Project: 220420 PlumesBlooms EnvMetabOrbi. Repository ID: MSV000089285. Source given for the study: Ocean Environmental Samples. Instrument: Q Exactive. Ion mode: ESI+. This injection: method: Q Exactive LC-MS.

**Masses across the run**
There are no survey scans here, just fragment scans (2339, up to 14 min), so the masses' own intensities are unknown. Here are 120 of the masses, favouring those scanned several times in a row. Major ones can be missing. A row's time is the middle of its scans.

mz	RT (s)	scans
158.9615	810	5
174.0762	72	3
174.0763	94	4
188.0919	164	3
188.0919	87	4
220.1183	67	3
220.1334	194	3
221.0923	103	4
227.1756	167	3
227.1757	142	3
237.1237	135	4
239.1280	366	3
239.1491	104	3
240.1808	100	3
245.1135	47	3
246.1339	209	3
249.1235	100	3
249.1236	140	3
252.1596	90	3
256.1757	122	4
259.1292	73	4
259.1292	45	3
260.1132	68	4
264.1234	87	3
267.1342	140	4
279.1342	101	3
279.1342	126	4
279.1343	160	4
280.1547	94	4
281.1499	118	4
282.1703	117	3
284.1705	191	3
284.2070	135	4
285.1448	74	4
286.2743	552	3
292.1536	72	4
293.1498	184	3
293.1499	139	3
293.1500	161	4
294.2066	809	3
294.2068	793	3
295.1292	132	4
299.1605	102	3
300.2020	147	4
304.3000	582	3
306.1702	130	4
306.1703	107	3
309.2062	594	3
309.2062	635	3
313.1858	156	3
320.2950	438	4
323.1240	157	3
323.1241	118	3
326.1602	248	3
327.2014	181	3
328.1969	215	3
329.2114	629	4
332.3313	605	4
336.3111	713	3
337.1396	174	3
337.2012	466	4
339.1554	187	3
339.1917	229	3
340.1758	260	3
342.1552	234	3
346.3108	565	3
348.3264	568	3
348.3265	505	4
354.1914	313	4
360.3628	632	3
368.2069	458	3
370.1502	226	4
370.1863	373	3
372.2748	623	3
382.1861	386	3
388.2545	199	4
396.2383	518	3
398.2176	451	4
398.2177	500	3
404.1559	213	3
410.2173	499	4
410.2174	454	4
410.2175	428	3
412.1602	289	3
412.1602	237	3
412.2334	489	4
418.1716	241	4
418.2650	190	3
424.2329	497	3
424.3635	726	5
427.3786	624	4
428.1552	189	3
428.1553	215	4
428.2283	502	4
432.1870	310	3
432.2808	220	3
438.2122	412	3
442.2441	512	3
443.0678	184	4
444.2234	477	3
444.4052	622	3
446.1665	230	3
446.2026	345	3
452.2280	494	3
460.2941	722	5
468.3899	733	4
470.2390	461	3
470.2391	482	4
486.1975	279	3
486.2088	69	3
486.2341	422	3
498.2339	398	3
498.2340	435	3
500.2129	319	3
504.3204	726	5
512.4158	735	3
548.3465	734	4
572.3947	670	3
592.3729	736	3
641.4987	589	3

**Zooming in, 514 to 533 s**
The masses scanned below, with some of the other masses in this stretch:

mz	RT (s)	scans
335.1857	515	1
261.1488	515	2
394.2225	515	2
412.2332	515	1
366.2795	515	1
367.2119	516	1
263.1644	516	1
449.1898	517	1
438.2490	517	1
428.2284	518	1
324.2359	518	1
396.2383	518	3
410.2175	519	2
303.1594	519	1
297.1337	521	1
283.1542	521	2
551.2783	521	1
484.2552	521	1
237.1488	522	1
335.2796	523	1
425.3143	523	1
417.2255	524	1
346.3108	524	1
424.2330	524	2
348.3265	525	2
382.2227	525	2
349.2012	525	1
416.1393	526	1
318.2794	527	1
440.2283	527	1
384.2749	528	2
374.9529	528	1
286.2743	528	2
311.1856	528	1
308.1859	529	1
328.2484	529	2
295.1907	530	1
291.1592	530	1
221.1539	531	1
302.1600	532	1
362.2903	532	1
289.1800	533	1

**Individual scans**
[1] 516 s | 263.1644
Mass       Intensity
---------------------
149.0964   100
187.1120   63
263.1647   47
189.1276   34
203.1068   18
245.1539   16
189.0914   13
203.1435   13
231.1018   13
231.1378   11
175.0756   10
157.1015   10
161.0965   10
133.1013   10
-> Ion C16H23O3+, likely [M+H]+ of C16H22O3; structure open.
Peak formulas, by exact mass:
133.1013: C10H13+
149.0964: C10H13O+
157.1015: C12H13+
161.0965: C11H13O+
175.0756: C11H11O2+
187.1120: C13H15O+
189.0914: C12H13O2+
189.1276: C13H17O+
203.1068: C13H15O2+
203.1435: C14H19O+
231.1378: C15H19O2+
245.1539: C16H21O2+
263.1647: C16H23O3+ (precursor)

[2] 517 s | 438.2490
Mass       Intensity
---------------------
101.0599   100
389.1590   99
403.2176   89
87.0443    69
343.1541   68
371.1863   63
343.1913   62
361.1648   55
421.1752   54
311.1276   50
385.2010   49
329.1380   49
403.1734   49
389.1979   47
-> Ion C23H36NO7+, likely [M+NH4]+ of C23H32O7; structure open.
Peak formulas, by exact mass:
87.0443: C4H7O2+
101.0599: C5H9O2+
343.1541: C20H23O5+
343.1913: C21H27O4+
361.1648: C20H25O6+
371.1863: C22H27O5+
385.2010: C23H29O5+

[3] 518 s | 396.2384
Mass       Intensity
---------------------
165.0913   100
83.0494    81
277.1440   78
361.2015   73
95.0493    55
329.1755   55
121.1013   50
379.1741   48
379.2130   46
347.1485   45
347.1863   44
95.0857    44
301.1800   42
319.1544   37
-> Ion C21H34NO6+, likely [M+NH4]+ of C21H30O6; structure open.
Peak formulas, by exact mass:
83.0494: C5H7O+
95.0493: C6H7O+
95.0857: C7H11+
121.1013: C9H13+
165.0913: C10H13O2+
277.1440: C16H21O4+
301.1800: C19H25O3+
319.1544: C18H23O5+
329.1755: C20H25O4+
347.1863: C20H27O5+
361.2015: C21H29O5+
379.2130: C21H31O6+

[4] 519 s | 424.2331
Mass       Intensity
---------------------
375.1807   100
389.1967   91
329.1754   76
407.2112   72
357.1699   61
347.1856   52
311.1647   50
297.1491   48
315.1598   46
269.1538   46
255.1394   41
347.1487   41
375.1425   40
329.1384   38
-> Ion C22H34NO7+, likely [M+NH4]+ of C22H30O7; structure open.
Peak formulas, by exact mass:
297.1491: C19H21O3+
311.1647: C20H23O3+
315.1598: C19H23O4+
329.1384: C19H21O5+
329.1754: C20H25O4+
347.1487: C19H23O6+
347.1856: C20H27O5+
357.1699: C21H25O5+
375.1807: C21H27O6+
389.1967: C22H29O6+

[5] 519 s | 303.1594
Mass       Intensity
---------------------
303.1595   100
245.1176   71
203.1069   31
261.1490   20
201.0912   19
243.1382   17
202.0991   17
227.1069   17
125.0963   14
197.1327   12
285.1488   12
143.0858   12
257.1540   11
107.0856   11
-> Composition C18H23O4+; not identified further. Possibly formed in the source.
Peak formulas, by exact mass:
107.0856: C8H11+
125.0963: C8H13O+
143.0858: C11H11+
197.1327: C15H17+
201.0912: C13H13O2+
202.0991: C13H14O2+•
203.1069: C13H15O2+
227.1069: C15H15O2+
243.1382: C16H19O2+
245.1176: C15H17O3+
257.1540: C17H21O2+
261.1490: C16H21O3+
285.1488: C18H21O3+
303.1595: C18H23O4+ (precursor)

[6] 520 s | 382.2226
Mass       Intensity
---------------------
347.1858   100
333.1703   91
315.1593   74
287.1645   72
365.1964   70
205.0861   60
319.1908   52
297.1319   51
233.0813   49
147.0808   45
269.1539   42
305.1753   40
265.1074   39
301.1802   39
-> Ion C20H32NO6+, likely [M+NH4]+ of C20H28O6; structure open.
Peak formulas, by exact mass:
147.0808: C10H11O+
205.0861: C12H13O3+
265.1074: C14H17O5+
269.1539: C18H21O2+
287.1645: C18H23O3+
301.1802: C19H25O3+
305.1753: C18H25O4+
315.1593: C19H23O4+
319.1908: C19H27O4+
333.1703: C19H25O5+
347.1858: C20H27O5+
365.1964: C20H29O6+

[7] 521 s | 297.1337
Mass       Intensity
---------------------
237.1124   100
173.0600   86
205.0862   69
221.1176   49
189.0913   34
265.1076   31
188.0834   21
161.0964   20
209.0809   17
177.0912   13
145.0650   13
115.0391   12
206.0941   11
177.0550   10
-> Ion C15H21O6+, likely [M+H]+ of C15H20O6; structure open.
Peak formulas, by exact mass:
115.0391: C5H7O3+
145.0650: C10H9O+
161.0964: C11H13O+
177.0550: C10H9O3+
177.0912: C11H13O2+
188.0834: C12H12O2+•
189.0913: C12H13O2+
205.0862: C12H13O3+
206.0941: C12H14O3+•
209.0809: C11H13O4+
221.1176: C13H17O3+
237.1124: C13H17O4+
265.1076: C14H17O5+

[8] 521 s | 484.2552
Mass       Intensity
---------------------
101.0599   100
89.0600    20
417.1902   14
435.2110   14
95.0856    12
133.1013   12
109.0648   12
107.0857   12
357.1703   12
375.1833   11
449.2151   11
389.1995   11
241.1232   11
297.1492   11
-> Ion C24H38NO9+, likely [M+NH4]+ of C24H34O9; structure open.
Peak formulas, by exact mass:
89.0600: C4H9O2+
95.0856: C7H11+
101.0599: C5H9O2+
107.0857: C8H11+
109.0648: C7H9O+
133.1013: C10H13+
241.1232: C16H17O2+
357.1703: C21H25O5+
417.1902: C23H29O7+

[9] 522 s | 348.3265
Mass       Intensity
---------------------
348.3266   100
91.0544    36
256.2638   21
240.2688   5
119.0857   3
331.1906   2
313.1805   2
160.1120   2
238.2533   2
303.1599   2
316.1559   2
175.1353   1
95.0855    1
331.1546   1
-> Composition C23H42NO+; not identified further. Class: Benzene and substituted derivatives.
Peak formulas, by exact mass:
91.0544: C7H7+
119.0857: C9H11+
160.1120: C11H14N+
238.2533: C16H32N+
240.2688: C16H34N+
256.2638: C16H34NO+
348.3266: C23H42NO+ (precursor)

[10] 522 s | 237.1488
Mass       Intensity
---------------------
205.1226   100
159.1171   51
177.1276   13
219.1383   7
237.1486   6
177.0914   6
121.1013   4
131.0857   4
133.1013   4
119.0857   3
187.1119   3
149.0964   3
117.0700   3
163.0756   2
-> Ion C14H21O3+, likely [M+H]+ of C14H20O3; structure open.
Peak formulas, by exact mass:
121.1013: C9H13+
131.0857: C10H11+
133.1013: C10H13+
159.1171: C12H15+
177.0914: C11H13O2+
177.1276: C12H17O+
205.1226: C13H17O2+
219.1383: C14H19O2+
237.1486: C14H21O3+ (precursor)

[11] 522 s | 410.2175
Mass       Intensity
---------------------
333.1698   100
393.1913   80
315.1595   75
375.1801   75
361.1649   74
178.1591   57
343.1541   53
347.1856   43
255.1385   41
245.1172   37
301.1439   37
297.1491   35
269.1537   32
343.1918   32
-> Composition C21H32NO7+; not identified further.
Peak formulas, by exact mass:
178.1591: C12H20N+
245.1172: C15H17O3+
269.1537: C18H21O2+
297.1491: C19H21O3+
301.1439: C18H21O4+
315.1595: C19H23O4+
333.1698: C19H25O5+
343.1541: C20H23O5+
347.1856: C20H27O5+
361.1649: C20H25O6+
375.1801: C21H27O6+
393.1913: C21H29O7+

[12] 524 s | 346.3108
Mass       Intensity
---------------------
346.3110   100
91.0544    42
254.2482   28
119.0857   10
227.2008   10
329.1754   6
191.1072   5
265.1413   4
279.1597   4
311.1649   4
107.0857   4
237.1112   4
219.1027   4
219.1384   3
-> Composition C23H40NO+; not identified further.
Peak formulas, by exact mass:
91.0544: C7H7+
107.0857: C8H11+
119.0857: C9H11+
254.2482: C16H32NO+
346.3110: C23H40NO+ (precursor)

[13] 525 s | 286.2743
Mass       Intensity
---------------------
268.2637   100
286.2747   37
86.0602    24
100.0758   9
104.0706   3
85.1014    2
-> Ion C17H36NO2+, likely [M+H]+ of C17H35NO2; structure open.
Peak formulas, by exact mass:
86.0602: C4H8NO+
100.0758: C5H10NO+
268.2637: C17H34NO+
286.2747: C17H36NO2+ (precursor)

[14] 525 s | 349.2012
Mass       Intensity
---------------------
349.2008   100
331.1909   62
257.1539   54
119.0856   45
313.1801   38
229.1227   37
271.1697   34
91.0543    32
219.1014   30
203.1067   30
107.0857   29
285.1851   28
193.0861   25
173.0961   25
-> Composition C20H29O5+; not identified further.
Peak formulas, by exact mass:
91.0543: C7H7+
107.0857: C8H11+
119.0856: C9H11+
173.0961: C12H13O+
193.0861: C11H13O3+
203.1067: C13H15O2+
219.1014: C13H15O3+
229.1227: C15H17O2+
257.1539: C17H21O2+
271.1697: C18H23O2+
285.1851: C19H25O2+
313.1801: C20H25O3+
331.1909: C20H27O4+
349.2008: C20H29O5+ (precursor)

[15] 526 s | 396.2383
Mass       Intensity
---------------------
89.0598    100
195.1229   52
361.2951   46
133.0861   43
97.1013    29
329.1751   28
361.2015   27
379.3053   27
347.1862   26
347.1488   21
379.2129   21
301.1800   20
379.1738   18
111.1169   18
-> Ion C21H34NO6+, likely [M+NH4]+ of C21H30O6; structure open.
Peak formulas, by exact mass:
97.1013: C7H13+
111.1169: C8H15+
195.1229: C8H19O5+
301.1800: C19H25O3+
329.1751: C20H25O4+
347.1862: C20H27O5+
361.2015: C21H29O5+
379.2129: C21H31O6+
Structure candidates for C21H30O6 [M+NH4]+, most likely first:
Nigakilactone a, COC1=CC(C)C2CC3OC(=O)CC4C(C)C(O)C(O)C(C2(C)C1=O)C34C, p=0.06
COC1CC2(CCC3(O2)C2(CO2)CC2OC(=O)C4(C)CCCC3(C)C24)CO1 (in silico), p=0.05
C=C1C2CCC3C(C2)(C(=O)OC2OC(OC)C4C(C)(C)CCC(O)C243)C1O, p=0.05
COC1CC2(CCC3(O2)C(C)CC2OC(=O)C4(C)C(=O)CCC3(C)C24)CO1, p=0.04
not listed, p=0.80

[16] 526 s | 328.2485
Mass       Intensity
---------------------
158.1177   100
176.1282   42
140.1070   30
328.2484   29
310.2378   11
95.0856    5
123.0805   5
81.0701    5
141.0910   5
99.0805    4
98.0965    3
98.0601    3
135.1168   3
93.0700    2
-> Level 2: C18H33NO4 | [M+H]+ | CC(C)CC1NC(=O)CCCCCCCC(C)OC(=O)CC1O No standard was run, so an isomer is possible.
Peak formulas, by exact mass:
123.0805: C8H11O+
135.1168: C10H15+
140.1070: C8H14NO+
158.1177: C8H16NO2+
176.1282: C8H18NO3+
310.2378: C18H32NO3+
328.2484: C18H34NO4+ (precursor)

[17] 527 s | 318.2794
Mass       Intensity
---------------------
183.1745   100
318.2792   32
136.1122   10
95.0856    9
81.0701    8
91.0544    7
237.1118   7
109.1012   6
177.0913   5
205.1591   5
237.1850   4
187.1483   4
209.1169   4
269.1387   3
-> Composition C21H36NO+; not identified further.
Peak formulas, by exact mass:
81.0701: C6H9+
91.0544: C7H7+
95.0856: C7H11+
109.1012: C8H13+
136.1122: C9H14N+
183.1745: C12H23O+
187.1483: C14H19+
205.1591: C14H21O+
318.2792: C21H36NO+ (precursor)

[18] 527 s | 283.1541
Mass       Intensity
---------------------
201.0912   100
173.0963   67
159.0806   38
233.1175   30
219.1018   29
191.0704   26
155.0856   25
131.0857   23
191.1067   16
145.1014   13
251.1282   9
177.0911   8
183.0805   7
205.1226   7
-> Ion C15H23O5+, likely [M+H]+ of C15H22O5; structure open.
Peak formulas, by exact mass:
131.0857: C10H11+
145.1014: C11H13+
155.0856: C12H11+
173.0963: C12H13O+
177.0911: C11H13O2+
183.0805: C13H11O+
191.1067: C12H15O2+
201.0912: C13H13O2+
205.1226: C13H17O2+
219.1018: C13H15O3+
233.1175: C14H17O3+
251.1282: C14H19O4+

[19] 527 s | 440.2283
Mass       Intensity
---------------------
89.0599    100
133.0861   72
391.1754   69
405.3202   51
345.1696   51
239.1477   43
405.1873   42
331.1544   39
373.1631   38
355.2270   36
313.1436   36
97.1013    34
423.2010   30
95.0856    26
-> Ion C22H34NO8+, likely [M+NH4]+ of C22H30O8; structure open.
Peak formulas, by exact mass:
89.0599: C4H9O2+
95.0856: C7H11+
97.1013: C7H13+
133.0861: C6H13O3+
313.1436: C19H21O4+
331.1544: C19H23O5+
345.1696: C20H25O5+
391.1754: C21H27O7+
423.2010: C22H31O8+

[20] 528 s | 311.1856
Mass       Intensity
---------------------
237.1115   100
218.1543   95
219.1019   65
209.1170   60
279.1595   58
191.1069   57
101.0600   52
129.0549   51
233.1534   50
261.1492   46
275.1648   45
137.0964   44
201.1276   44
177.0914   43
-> Composition C17H27O5+; not identified further.
Peak formulas, by exact mass:
101.0600: C5H9O2+
129.0549: C6H9O3+
137.0964: C9H13O+
177.0914: C11H13O2+
191.1069: C12H15O2+
201.1276: C14H17O+
209.1170: C12H17O3+
233.1534: C15H21O2+
237.1115: C13H17O4+
261.1492: C16H21O3+
275.1648: C17H23O3+
279.1595: C16H23O4+

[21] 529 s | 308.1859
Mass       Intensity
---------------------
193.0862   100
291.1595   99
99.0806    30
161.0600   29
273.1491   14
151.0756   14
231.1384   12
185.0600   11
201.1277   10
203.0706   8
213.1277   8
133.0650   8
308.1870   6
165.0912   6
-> Ion C17H26NO4+, likely [M+NH4]+ of C17H22O4; structure open.
Peak formulas, by exact mass:
99.0806: C6H11O+
133.0650: C9H9O+
151.0756: C9H11O2+
161.0600: C10H9O2+
165.0912: C10H13O2+
193.0862: C11H13O3+
201.1277: C14H17O+
213.1277: C15H17O+
231.1384: C15H19O2+
273.1491: C17H21O3+
291.1595: C17H23O4+
308.1870: C17H26NO4+ (precursor)

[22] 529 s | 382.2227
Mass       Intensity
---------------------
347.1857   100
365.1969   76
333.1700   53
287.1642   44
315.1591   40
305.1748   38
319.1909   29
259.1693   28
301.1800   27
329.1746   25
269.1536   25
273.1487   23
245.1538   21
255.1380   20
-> Ion C20H32NO6+, likely [M+NH4]+ of C20H28O6; structure open.
Peak formulas, by exact mass:
245.1538: C16H21O2+
255.1380: C17H19O2+
259.1693: C17H23O2+
269.1536: C18H21O2+
273.1487: C17H21O3+
287.1642: C18H23O3+
301.1800: C19H25O3+
305.1748: C18H25O4+
315.1591: C19H23O4+
319.1909: C19H27O4+
329.1746: C20H25O4+
333.1700: C19H25O5+
347.1857: C20H27O5+
365.1969: C20H29O6+

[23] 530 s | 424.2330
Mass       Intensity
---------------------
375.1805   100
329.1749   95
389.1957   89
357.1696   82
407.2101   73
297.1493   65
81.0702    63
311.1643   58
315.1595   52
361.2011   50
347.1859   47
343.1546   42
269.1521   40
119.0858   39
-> Ion C22H34NO7+, likely [M+NH4]+ of C22H30O7; structure open.
Peak formulas, by exact mass:
81.0702: C6H9+
119.0858: C9H11+
297.1493: C19H21O3+
311.1643: C20H23O3+
315.1595: C19H23O4+
329.1749: C20H25O4+
343.1546: C20H23O5+
347.1859: C20H27O5+
357.1696: C21H25O5+
361.2011: C21H29O5+
375.1805: C21H27O6+
389.1957: C22H29O6+

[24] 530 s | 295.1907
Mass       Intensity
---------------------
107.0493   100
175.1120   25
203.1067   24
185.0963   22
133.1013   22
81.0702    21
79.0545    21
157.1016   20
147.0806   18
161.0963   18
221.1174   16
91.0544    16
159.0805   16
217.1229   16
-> Composition C17H27O4+; not identified further.
Peak formulas, by exact mass:
79.0545: C6H7+
81.0702: C6H9+
91.0544: C7H7+
107.0493: C7H7O+
133.1013: C10H13+
147.0806: C10H11O+
157.1016: C12H13+
159.0805: C11H11O+
161.0963: C11H13O+
175.1120: C12H15O+
217.1229: C14H17O2+
221.1174: C13H17O3+

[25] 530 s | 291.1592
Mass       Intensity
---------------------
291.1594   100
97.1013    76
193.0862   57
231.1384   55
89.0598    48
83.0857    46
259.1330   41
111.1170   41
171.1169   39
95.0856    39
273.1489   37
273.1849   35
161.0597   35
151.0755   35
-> Comes out with scan 21, and together they fit one molecule, C17H22O4, as [M+NH4]+ there and [M+H]+ here. The ion is then C17H23O4+.
Peak formulas, by exact mass:
83.0857: C6H11+
95.0856: C7H11+
97.1013: C7H13+
111.1170: C8H15+
151.0755: C9H11O2+
161.0597: C10H9O2+
171.1169: C13H15+
193.0862: C11H13O3+
231.1384: C15H19O2+
259.1330: C16H19O3+
273.1489: C17H21O3+
291.1594: C17H23O4+ (precursor)

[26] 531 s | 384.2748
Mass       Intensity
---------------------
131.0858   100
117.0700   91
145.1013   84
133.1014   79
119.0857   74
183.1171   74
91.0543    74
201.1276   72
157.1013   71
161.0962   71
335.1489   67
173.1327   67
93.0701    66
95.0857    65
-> Ion C21H38NO5+, likely [M+NH4]+ of C21H34O5; structure open.
Peak formulas, by exact mass:
91.0543: C7H7+
93.0701: C7H9+
95.0857: C7H11+
117.0700: C9H9+
119.0857: C9H11+
131.0858: C10H11+
133.1014: C10H13+
145.1013: C11H13+
157.1013: C12H13+
161.0962: C11H13O+
173.1327: C13H17+
183.1171: C14H15+
201.1276: C14H17O+

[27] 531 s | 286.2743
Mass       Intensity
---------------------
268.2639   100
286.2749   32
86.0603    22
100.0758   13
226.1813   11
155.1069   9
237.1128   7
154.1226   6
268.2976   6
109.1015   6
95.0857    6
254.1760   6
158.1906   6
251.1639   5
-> Ion C17H36NO2+, likely [M+H]+ of C17H35NO2; structure open.
Peak formulas, by exact mass:
86.0603: C4H8NO+
95.0857: C7H11+
100.0758: C5H10NO+
109.1015: C8H13+
154.1226: C9H16NO+
155.1069: C9H15O2+
158.1906: C10H24N+
268.2639: C17H34NO+
286.2749: C17H36NO2+ (precursor)

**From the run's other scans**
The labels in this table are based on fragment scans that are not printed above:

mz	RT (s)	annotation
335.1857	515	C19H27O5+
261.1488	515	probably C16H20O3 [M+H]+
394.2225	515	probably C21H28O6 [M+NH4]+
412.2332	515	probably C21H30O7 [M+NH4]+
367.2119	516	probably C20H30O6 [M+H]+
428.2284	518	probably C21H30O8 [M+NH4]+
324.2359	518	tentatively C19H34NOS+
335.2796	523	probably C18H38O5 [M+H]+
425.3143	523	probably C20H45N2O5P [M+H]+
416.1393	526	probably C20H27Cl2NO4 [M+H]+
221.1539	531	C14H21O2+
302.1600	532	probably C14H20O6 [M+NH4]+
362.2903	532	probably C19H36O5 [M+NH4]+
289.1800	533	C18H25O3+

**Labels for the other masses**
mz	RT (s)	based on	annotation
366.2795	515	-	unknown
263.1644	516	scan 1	probably C16H22O3 [M+H]+
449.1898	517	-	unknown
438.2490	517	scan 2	probably C23H32O7 [M+NH4]+
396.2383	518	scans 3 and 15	probably C21H30O6 [M+NH4]+
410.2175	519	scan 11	C21H32NO7+
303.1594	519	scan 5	C18H23O4+
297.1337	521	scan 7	probably C15H20O6 [M+H]+
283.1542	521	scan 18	probably C15H22O5 [M+H]+
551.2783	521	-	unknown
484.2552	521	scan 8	probably C24H34O9 [M+NH4]+
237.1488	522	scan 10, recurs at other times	probably C14H20O3 [M+H]+ (perhaps background, or a peak's tail)
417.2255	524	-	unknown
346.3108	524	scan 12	C23H40NO+
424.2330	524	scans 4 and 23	probably C22H30O7 [M+NH4]+
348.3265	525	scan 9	C23H42NO+
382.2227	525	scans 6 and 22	probably C20H28O6 [M+NH4]+
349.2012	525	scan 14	C20H29O5+
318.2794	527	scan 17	C21H36NO+
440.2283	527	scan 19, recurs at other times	probably C22H30O8 [M+NH4]+ (perhaps background, or a peak's tail)
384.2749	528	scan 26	probably C21H34O5 [M+NH4]+
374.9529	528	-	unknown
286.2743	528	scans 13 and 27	probably C17H35NO2 [M+H]+
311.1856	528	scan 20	C17H27O5+
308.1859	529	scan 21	probably C17H22O4 [M+NH4]+
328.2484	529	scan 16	putatively CC(C)CC1NC(=O)CCCCCCCC(C)OC(=O)CC1O, C18H33NO4 [M+H]+
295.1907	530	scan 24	C17H27O4+
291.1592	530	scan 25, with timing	probably [M+H]+ of the molecule that gives 308.1859 (C17H22O4)

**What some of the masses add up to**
- At 529 s, 2 masses probably come from one molecule, C17H22O4: 308.1859 [M+NH4]+ and 291.1592 [M+H]+.